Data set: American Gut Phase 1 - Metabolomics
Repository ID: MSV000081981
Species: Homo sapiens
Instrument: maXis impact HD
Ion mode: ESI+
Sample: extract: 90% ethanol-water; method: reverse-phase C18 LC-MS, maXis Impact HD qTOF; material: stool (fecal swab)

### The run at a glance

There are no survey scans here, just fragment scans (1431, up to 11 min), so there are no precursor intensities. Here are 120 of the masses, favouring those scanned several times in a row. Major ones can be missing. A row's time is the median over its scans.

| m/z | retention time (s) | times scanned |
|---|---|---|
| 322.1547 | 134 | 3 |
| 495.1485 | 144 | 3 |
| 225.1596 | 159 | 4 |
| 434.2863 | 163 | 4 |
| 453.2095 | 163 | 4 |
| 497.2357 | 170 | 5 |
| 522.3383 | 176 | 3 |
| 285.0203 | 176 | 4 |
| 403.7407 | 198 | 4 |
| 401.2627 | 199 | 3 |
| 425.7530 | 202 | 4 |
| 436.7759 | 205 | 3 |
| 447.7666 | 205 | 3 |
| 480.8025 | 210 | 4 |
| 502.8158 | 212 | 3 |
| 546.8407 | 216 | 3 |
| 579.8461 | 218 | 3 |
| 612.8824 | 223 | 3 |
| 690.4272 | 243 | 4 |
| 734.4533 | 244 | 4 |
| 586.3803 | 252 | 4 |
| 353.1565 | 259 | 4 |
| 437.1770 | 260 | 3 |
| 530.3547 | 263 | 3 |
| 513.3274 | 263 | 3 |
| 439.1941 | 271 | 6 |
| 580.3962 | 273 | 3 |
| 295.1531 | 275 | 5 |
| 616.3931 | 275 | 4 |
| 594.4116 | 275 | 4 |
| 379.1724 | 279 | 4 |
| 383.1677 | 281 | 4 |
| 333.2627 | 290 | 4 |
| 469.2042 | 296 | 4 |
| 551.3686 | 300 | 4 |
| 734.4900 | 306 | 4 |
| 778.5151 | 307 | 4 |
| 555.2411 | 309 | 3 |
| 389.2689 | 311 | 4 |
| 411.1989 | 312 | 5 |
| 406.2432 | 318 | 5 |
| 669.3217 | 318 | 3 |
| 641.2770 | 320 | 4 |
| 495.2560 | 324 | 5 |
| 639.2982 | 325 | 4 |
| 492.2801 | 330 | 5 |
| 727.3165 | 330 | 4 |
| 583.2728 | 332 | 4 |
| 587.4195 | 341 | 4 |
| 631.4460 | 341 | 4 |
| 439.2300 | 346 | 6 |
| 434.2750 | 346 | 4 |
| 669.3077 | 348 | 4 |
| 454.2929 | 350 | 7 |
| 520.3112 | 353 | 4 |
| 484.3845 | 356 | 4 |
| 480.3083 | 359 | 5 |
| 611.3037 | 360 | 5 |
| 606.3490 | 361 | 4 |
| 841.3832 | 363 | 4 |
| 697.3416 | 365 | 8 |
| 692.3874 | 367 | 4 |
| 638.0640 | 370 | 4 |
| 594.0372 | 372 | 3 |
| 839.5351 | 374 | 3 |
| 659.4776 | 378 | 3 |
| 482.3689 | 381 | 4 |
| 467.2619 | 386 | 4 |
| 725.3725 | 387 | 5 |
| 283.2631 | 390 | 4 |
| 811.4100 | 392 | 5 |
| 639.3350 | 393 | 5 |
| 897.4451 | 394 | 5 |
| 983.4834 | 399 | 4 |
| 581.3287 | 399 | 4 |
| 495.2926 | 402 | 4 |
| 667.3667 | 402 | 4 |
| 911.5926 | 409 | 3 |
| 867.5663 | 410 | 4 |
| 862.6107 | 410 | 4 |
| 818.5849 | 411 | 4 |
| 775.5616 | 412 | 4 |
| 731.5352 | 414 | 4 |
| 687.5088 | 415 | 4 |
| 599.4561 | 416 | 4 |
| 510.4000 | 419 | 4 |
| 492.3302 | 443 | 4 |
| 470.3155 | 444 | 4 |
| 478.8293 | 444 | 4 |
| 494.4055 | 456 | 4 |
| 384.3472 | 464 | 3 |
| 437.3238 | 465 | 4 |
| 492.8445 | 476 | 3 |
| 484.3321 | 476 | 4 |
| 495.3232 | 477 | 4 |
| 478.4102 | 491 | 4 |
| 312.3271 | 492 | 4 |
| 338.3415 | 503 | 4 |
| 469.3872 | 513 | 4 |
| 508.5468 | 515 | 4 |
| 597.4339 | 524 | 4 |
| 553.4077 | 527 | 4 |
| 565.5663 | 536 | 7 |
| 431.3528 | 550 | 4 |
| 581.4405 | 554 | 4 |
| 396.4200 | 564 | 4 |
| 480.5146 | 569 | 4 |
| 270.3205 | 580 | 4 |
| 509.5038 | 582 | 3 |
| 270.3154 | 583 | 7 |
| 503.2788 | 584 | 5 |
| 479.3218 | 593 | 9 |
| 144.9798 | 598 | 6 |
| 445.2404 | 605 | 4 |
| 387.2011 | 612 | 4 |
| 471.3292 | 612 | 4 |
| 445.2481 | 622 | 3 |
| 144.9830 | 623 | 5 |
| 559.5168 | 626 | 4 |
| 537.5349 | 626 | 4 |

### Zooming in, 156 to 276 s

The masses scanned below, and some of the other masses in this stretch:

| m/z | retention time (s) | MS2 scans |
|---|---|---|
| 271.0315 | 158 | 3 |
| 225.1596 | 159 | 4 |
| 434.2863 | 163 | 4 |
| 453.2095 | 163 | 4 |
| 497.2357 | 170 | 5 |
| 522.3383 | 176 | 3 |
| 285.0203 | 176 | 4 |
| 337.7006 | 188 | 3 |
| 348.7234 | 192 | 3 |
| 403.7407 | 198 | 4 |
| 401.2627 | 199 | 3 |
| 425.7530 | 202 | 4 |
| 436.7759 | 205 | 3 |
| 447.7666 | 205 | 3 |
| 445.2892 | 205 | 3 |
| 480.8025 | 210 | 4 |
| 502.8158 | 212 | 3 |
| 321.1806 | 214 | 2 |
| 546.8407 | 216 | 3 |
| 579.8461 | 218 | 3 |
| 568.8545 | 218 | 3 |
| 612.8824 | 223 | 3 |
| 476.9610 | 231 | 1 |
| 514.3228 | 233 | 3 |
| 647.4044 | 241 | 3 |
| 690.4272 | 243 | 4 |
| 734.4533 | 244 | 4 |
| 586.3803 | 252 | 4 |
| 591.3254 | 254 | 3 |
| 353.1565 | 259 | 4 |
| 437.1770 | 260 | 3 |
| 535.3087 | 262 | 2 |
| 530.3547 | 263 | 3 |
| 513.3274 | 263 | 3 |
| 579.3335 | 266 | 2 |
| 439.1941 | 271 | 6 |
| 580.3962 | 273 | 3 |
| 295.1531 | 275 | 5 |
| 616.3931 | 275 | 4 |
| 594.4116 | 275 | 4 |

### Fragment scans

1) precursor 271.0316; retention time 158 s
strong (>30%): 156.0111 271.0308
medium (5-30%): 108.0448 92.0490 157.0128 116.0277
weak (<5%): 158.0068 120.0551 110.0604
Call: [M+H]+ of sulfamethizole (C9H10N4O2S2); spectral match. Cc1nnc(NS(=O)(=O)c2ccc(N)cc2)s1. Compound class: Benzenoids / Benzene and substituted derivatives.
Annotated peaks: 92.0490: C6H6N+ (piece *c1ccc(N)cc1); 108.0448: C6H6NO+; 116.0277: C3H6N3S+; 156.0111: C6H6NO2S+ (piece *S(=O)(=O)c1ccc(N)cc1); 271.0308: C9H11N4O2S2+ precursor

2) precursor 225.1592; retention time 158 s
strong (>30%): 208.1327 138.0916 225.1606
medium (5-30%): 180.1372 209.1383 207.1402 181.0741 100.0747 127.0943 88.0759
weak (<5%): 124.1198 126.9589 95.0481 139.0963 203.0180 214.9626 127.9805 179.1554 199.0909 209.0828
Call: Composition C12H21N2O2+; not identified further. Confidence 0.99.
Annotated peaks: 88.0759: C4H10NO+; 95.0481: C6H7O+; 100.0747: C5H10NO+; 138.0916: C8H12NO+; 180.1372: C11H18NO+; 208.1327: C12H18NO2+; 225.1606: C12H21N2O2+ precursor

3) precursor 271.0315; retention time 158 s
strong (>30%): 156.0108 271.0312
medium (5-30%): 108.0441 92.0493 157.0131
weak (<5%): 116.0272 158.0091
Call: [M+H]+, C9H10N4O2S2, Cc1nnc(NS(=O)(=O)c2ccc(N)cc2)s1, sulfamethizole [level 2].
Annotated peaks: 92.0493: C6H6N+ (piece *c1ccc(N)cc1); 108.0441: C6H6NO+; 116.0272: C3H6N3S+; 156.0108: C6H6NO2S+ (piece *S(=O)(=O)c1ccc(N)cc1); 158.0091: C6H8NS2+; 271.0312: C9H11N4O2S2+ precursor

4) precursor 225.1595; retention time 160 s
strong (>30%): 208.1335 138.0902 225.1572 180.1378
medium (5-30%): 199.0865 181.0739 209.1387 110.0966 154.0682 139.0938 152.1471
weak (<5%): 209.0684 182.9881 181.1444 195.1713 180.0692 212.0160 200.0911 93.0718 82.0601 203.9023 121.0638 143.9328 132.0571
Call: Composition C12H21N2O2+; not identified further. Confidence 0.99.
Annotated peaks: 110.0966: C7H12N+; 138.0902: C8H12NO+; 180.1378: C11H18NO+; 208.1335: C12H18NO2+; 225.1572: C12H21N2O2+ precursor

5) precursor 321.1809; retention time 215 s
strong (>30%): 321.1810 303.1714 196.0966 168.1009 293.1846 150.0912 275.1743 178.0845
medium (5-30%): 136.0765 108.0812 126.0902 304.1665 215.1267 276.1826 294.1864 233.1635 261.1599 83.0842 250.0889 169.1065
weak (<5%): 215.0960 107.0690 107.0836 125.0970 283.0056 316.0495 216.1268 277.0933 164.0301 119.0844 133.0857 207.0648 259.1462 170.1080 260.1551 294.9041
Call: Ion C17H25N2O4+, likely [M+H]+ of C17H24N2O4; structure open. Confidence 0.88.
Annotated peaks: 108.0812: C7H10N+; 119.0844: C9H11+; 126.0902: C7H12NO+; 150.0912: C9H12NO+; 168.1009: C9H14NO2+; 196.0966: C10H14NO3+; 207.0648: C11H11O4+; 215.1267: C11H19O4+; 233.1635: C14H21N2O+; 261.1599: C15H21N2O2+; 275.1743: C16H23N2O2+; 276.1826: C16H24N2O2+•; 293.1846: C16H25N2O3+; 303.1714: C17H23N2O3+; 321.1810: C17H25N2O4+ precursor

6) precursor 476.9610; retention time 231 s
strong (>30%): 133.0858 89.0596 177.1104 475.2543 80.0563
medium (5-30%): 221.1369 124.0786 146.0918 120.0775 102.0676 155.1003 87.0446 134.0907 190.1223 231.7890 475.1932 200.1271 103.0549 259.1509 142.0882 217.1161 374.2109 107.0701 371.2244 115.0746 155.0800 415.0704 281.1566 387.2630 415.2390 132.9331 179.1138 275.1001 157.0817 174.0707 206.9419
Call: By mass alone: 146.0918 C5H12N3O2+, 107.0701 C4H11O3+, 103.0549 C8H7+, 89.0596 C4H9O2+, 87.0446 C4H7O2+. Commonly read as 89.0596 (polyethylene glycol unit), though other structures fit.

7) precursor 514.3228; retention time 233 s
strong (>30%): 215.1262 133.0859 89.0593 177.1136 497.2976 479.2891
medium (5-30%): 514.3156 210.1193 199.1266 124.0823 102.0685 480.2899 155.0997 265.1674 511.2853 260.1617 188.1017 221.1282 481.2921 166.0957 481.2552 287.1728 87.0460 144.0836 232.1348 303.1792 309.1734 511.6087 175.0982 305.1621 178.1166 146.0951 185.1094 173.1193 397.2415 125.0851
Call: Composition C23H48NO11+; not identified further. Confidence 0.95.
Annotated peaks: 89.0593: C4H9O2+; 133.0859: C6H13O3+; 177.1136: C11H15NO+•; 215.1262: C11H19O4+; 265.1674: C15H23NO3+•; 397.2415: C18H37O9+; 497.2976: C23H45O11+; 514.3156: C23H48NO11+ precursor

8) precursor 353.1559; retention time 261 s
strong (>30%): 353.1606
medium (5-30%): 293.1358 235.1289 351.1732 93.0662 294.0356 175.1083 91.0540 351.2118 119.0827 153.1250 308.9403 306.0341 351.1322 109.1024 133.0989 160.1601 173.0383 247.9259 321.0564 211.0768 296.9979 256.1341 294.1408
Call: Mass differences fit C2H4O2 to 293.1358. By mass alone: 91.0540 C7H7+. Commonly read as 91.0540 (benzyl or tropylium), though other structures fit.

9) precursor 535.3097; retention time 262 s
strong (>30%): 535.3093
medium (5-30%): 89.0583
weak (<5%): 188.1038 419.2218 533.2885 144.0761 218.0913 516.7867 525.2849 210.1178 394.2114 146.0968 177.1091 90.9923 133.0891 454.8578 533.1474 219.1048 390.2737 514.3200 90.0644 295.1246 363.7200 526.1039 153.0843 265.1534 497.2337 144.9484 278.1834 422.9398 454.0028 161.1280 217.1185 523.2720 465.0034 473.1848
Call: Best ion formula, uncertain: C24H48NaO11+. This ion alone may not settle the call.

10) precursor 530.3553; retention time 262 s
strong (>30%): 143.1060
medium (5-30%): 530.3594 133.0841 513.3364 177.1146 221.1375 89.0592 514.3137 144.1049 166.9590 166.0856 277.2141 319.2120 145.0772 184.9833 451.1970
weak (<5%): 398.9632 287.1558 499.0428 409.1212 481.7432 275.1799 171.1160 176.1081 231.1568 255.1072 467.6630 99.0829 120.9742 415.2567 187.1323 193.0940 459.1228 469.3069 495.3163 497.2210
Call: Ion C24H52NO11+, likely [M+NH4]+ of C24H48O11; structure open. This scan alone may not settle the call. Confidence 0.91.
Chance of each structure for C24H48O11 [M+NH4]+: CCCCCC(=O)OCCOCCOCCOCCOCCOCCOCCOCCOCCO 0.39; CCC(C)CC(=O)OCCOCCOCCOCCOCCOCCOCCOCCOCCO (in silico) 0.06; something else 0.55
Annotated peaks: 89.0592: C4H9O2+; 143.1060: C8H15O2+; 166.0856: C9H12NO2+; 177.1146: C11H15NO+•; 221.1375: C10H21O5+; 275.1799: C21H23+; 277.2141: C18H29O2+

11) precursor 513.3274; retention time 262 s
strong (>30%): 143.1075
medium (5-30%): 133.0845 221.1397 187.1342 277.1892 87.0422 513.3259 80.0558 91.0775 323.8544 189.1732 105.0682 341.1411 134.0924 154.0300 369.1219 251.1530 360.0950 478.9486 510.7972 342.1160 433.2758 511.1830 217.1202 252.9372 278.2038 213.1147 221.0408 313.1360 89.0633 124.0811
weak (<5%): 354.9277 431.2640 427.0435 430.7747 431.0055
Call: Elutes with scan 10, and together they fit one molecule, C24H48O11, as [M+NH4]+ there and [M+H]+ here. That would make the ion C24H49O11+.

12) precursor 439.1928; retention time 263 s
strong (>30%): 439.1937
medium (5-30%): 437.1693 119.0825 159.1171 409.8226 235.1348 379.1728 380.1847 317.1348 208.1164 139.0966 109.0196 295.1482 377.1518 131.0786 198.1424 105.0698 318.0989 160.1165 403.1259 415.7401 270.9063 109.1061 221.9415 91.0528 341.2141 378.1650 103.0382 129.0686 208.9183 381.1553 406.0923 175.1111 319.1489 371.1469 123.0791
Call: Best ion formula, uncertain: C20H32NaO9+. This scan alone may not settle the call.

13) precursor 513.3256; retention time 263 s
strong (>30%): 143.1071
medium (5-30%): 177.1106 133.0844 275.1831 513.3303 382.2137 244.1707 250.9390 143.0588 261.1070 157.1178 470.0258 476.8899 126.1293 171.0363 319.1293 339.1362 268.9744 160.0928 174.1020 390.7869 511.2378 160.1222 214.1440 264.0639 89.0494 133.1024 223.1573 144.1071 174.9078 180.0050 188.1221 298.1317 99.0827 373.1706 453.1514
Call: Comes out with scan 10, and the two masses fit one molecule, C24H48O11, as [M+NH4]+ there and [M+H]+ here. So this ion is probably C24H49O11+.
Annotated peaks: 143.1071: C8H15O2+; 275.1831: C14H27O5+; 373.1706: C14H29O11+; 513.3303: C24H49O11+ precursor

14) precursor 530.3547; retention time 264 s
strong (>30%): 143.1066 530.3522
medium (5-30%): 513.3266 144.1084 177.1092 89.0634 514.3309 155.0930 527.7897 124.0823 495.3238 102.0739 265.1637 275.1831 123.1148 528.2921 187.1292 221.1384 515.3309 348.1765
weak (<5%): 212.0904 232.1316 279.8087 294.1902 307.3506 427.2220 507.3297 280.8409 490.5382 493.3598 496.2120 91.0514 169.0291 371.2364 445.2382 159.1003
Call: Tentatively CCCCCC(=O)OCCOCCOCCOCCOCCOCCOCCOCCOCCO (C24H48O11, [M+NH4]+). Confidence 0.67. Class: Fatty Acyls. This scan alone may not settle the call.
Chance of each structure for C24H48O11 [M+NH4]+: CCCCCC(=O)OCCOCCOCCOCCOCCOCCOCCOCCOCCO 0.67; something else 0.33
Annotated peaks: 143.1066: C8H15O2+; 159.1003: C8H15O3+; 212.0904: C10H14NO4+; 221.1384: C10H21O5+; 232.1316: C14H18NO2+; 265.1637: C12H25O6+; 275.1831: C14H27O5+; 294.1902: C13H28NO6+; 513.3266: C24H49O11+; 530.3522: C24H52NO11+ precursor

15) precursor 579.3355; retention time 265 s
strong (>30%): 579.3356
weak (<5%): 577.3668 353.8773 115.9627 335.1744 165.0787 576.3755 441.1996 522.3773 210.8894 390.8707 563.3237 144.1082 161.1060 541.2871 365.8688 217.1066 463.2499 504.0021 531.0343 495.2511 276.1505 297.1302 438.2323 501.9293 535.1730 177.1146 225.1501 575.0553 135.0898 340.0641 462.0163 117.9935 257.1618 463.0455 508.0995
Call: Best ion formula, uncertain: C26H52NaO12+. This ion alone may not settle the call.

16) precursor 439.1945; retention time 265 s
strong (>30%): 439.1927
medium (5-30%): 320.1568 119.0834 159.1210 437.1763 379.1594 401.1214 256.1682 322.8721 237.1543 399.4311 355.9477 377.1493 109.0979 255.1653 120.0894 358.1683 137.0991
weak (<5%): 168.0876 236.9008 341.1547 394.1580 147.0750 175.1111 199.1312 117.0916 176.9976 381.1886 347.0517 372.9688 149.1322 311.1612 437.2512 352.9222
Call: Best ion formula, uncertain: C20H32NaO9+. This scan alone may not settle the call.

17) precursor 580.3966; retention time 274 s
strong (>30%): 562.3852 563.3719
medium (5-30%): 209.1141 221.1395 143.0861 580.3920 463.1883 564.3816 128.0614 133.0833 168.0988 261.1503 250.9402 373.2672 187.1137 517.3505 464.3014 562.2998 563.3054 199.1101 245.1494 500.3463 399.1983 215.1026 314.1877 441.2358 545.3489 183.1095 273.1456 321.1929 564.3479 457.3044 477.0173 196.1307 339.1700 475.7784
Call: Mass differences fit H2O to 562.3852. By mass alone: 143.0861 C11H11+.

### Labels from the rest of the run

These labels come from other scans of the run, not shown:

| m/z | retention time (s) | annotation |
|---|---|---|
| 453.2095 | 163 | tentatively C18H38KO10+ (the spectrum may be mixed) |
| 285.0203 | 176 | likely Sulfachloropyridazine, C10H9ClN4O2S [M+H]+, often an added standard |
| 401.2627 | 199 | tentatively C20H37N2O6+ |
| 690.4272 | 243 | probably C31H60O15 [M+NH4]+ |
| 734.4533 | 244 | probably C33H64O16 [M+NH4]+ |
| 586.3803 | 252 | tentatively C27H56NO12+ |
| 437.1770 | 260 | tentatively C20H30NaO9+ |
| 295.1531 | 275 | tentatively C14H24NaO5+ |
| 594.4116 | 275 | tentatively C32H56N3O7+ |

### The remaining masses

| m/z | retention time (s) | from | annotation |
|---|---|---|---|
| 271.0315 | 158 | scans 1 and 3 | putatively sulfamethizole, C9H10N4O2S2 [M+H]+, often an added standard |
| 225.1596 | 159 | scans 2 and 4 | C12H21N2O2+ |
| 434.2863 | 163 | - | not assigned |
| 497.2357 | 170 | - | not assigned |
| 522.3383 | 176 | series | probably a PEG-type polymer or detergent, in a series 44.026 Da apart in neutral mass |
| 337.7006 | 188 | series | probably a PEG-type polymer or detergent, in a series 44.026 Da apart in neutral mass |
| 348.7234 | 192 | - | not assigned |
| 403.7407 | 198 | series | probably a PEG-type polymer or detergent, in a series 44.026 Da apart in neutral mass |
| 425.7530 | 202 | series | probably a PEG-type polymer or detergent, in a series 44.026 Da apart in neutral mass |
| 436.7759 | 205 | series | probably a PEG-type polymer or detergent, in a series 44.026 Da apart in neutral mass |
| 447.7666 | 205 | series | probably a PEG-type polymer or detergent, in a series 44.026 Da apart in neutral mass |
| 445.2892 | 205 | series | probably a PEG-type polymer or detergent, in a series 44.026 Da apart in neutral mass |
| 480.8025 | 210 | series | probably a PEG-type polymer or detergent, in a series 44.026 Da apart in neutral mass |
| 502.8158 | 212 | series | probably a PEG-type polymer or detergent, in a series 44.026 Da apart in neutral mass |
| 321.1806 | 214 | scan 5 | probably C17H24N2O4 [M+H]+ |
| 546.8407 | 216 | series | probably a PEG-type polymer or detergent, in a series 44.026 Da apart in neutral mass |
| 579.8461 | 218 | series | probably a PEG-type polymer or detergent, in a series 44.026 Da apart in neutral mass |
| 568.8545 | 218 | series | probably a PEG-type polymer or detergent, in a series 44.026 Da apart in neutral mass |
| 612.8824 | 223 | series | probably a PEG-type polymer or detergent, in a series 44.026 Da apart in neutral mass |
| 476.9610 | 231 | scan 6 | not assigned |
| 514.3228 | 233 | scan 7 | C23H48NO11+ |
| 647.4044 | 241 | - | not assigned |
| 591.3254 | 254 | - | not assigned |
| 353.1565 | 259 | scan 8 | not assigned |
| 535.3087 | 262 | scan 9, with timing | probably [M+Na]+ of the molecule that gives 530.3547 (tentatively CCCCCC(=O)OCCOCCOCCOCCOCCOCCOCCOCCOCCO), usually a lab contaminant |
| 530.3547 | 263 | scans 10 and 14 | tentatively CCCCCC(=O)OCCOCCOCCOCCOCCOCCOCCOCCOCCO, C24H48O11 [M+NH4]+, usually a lab contaminant |
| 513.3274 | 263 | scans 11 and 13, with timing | probably [M+H]+ of the molecule that gives 530.3547 (tentatively CCCCCC(=O)OCCOCCOCCOCCOCCOCCOCCOCCOCCO), usually a lab contaminant |
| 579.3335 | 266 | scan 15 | tentatively C26H52NaO12+ |
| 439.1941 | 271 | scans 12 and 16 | tentatively C20H32NaO9+ |
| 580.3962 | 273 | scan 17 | not assigned |
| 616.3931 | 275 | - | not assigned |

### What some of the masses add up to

- At 263 s, 3 masses probably come from one molecule, tentatively CCCCCC(=O)OCCOCCOCCOCCOCCOCCOCCOCCOCCO (C24H48O11), usually a lab contaminant: 530.3547 [M+NH4]+, 513.3274 [M+H]+ and 535.3087 [M+Na]+.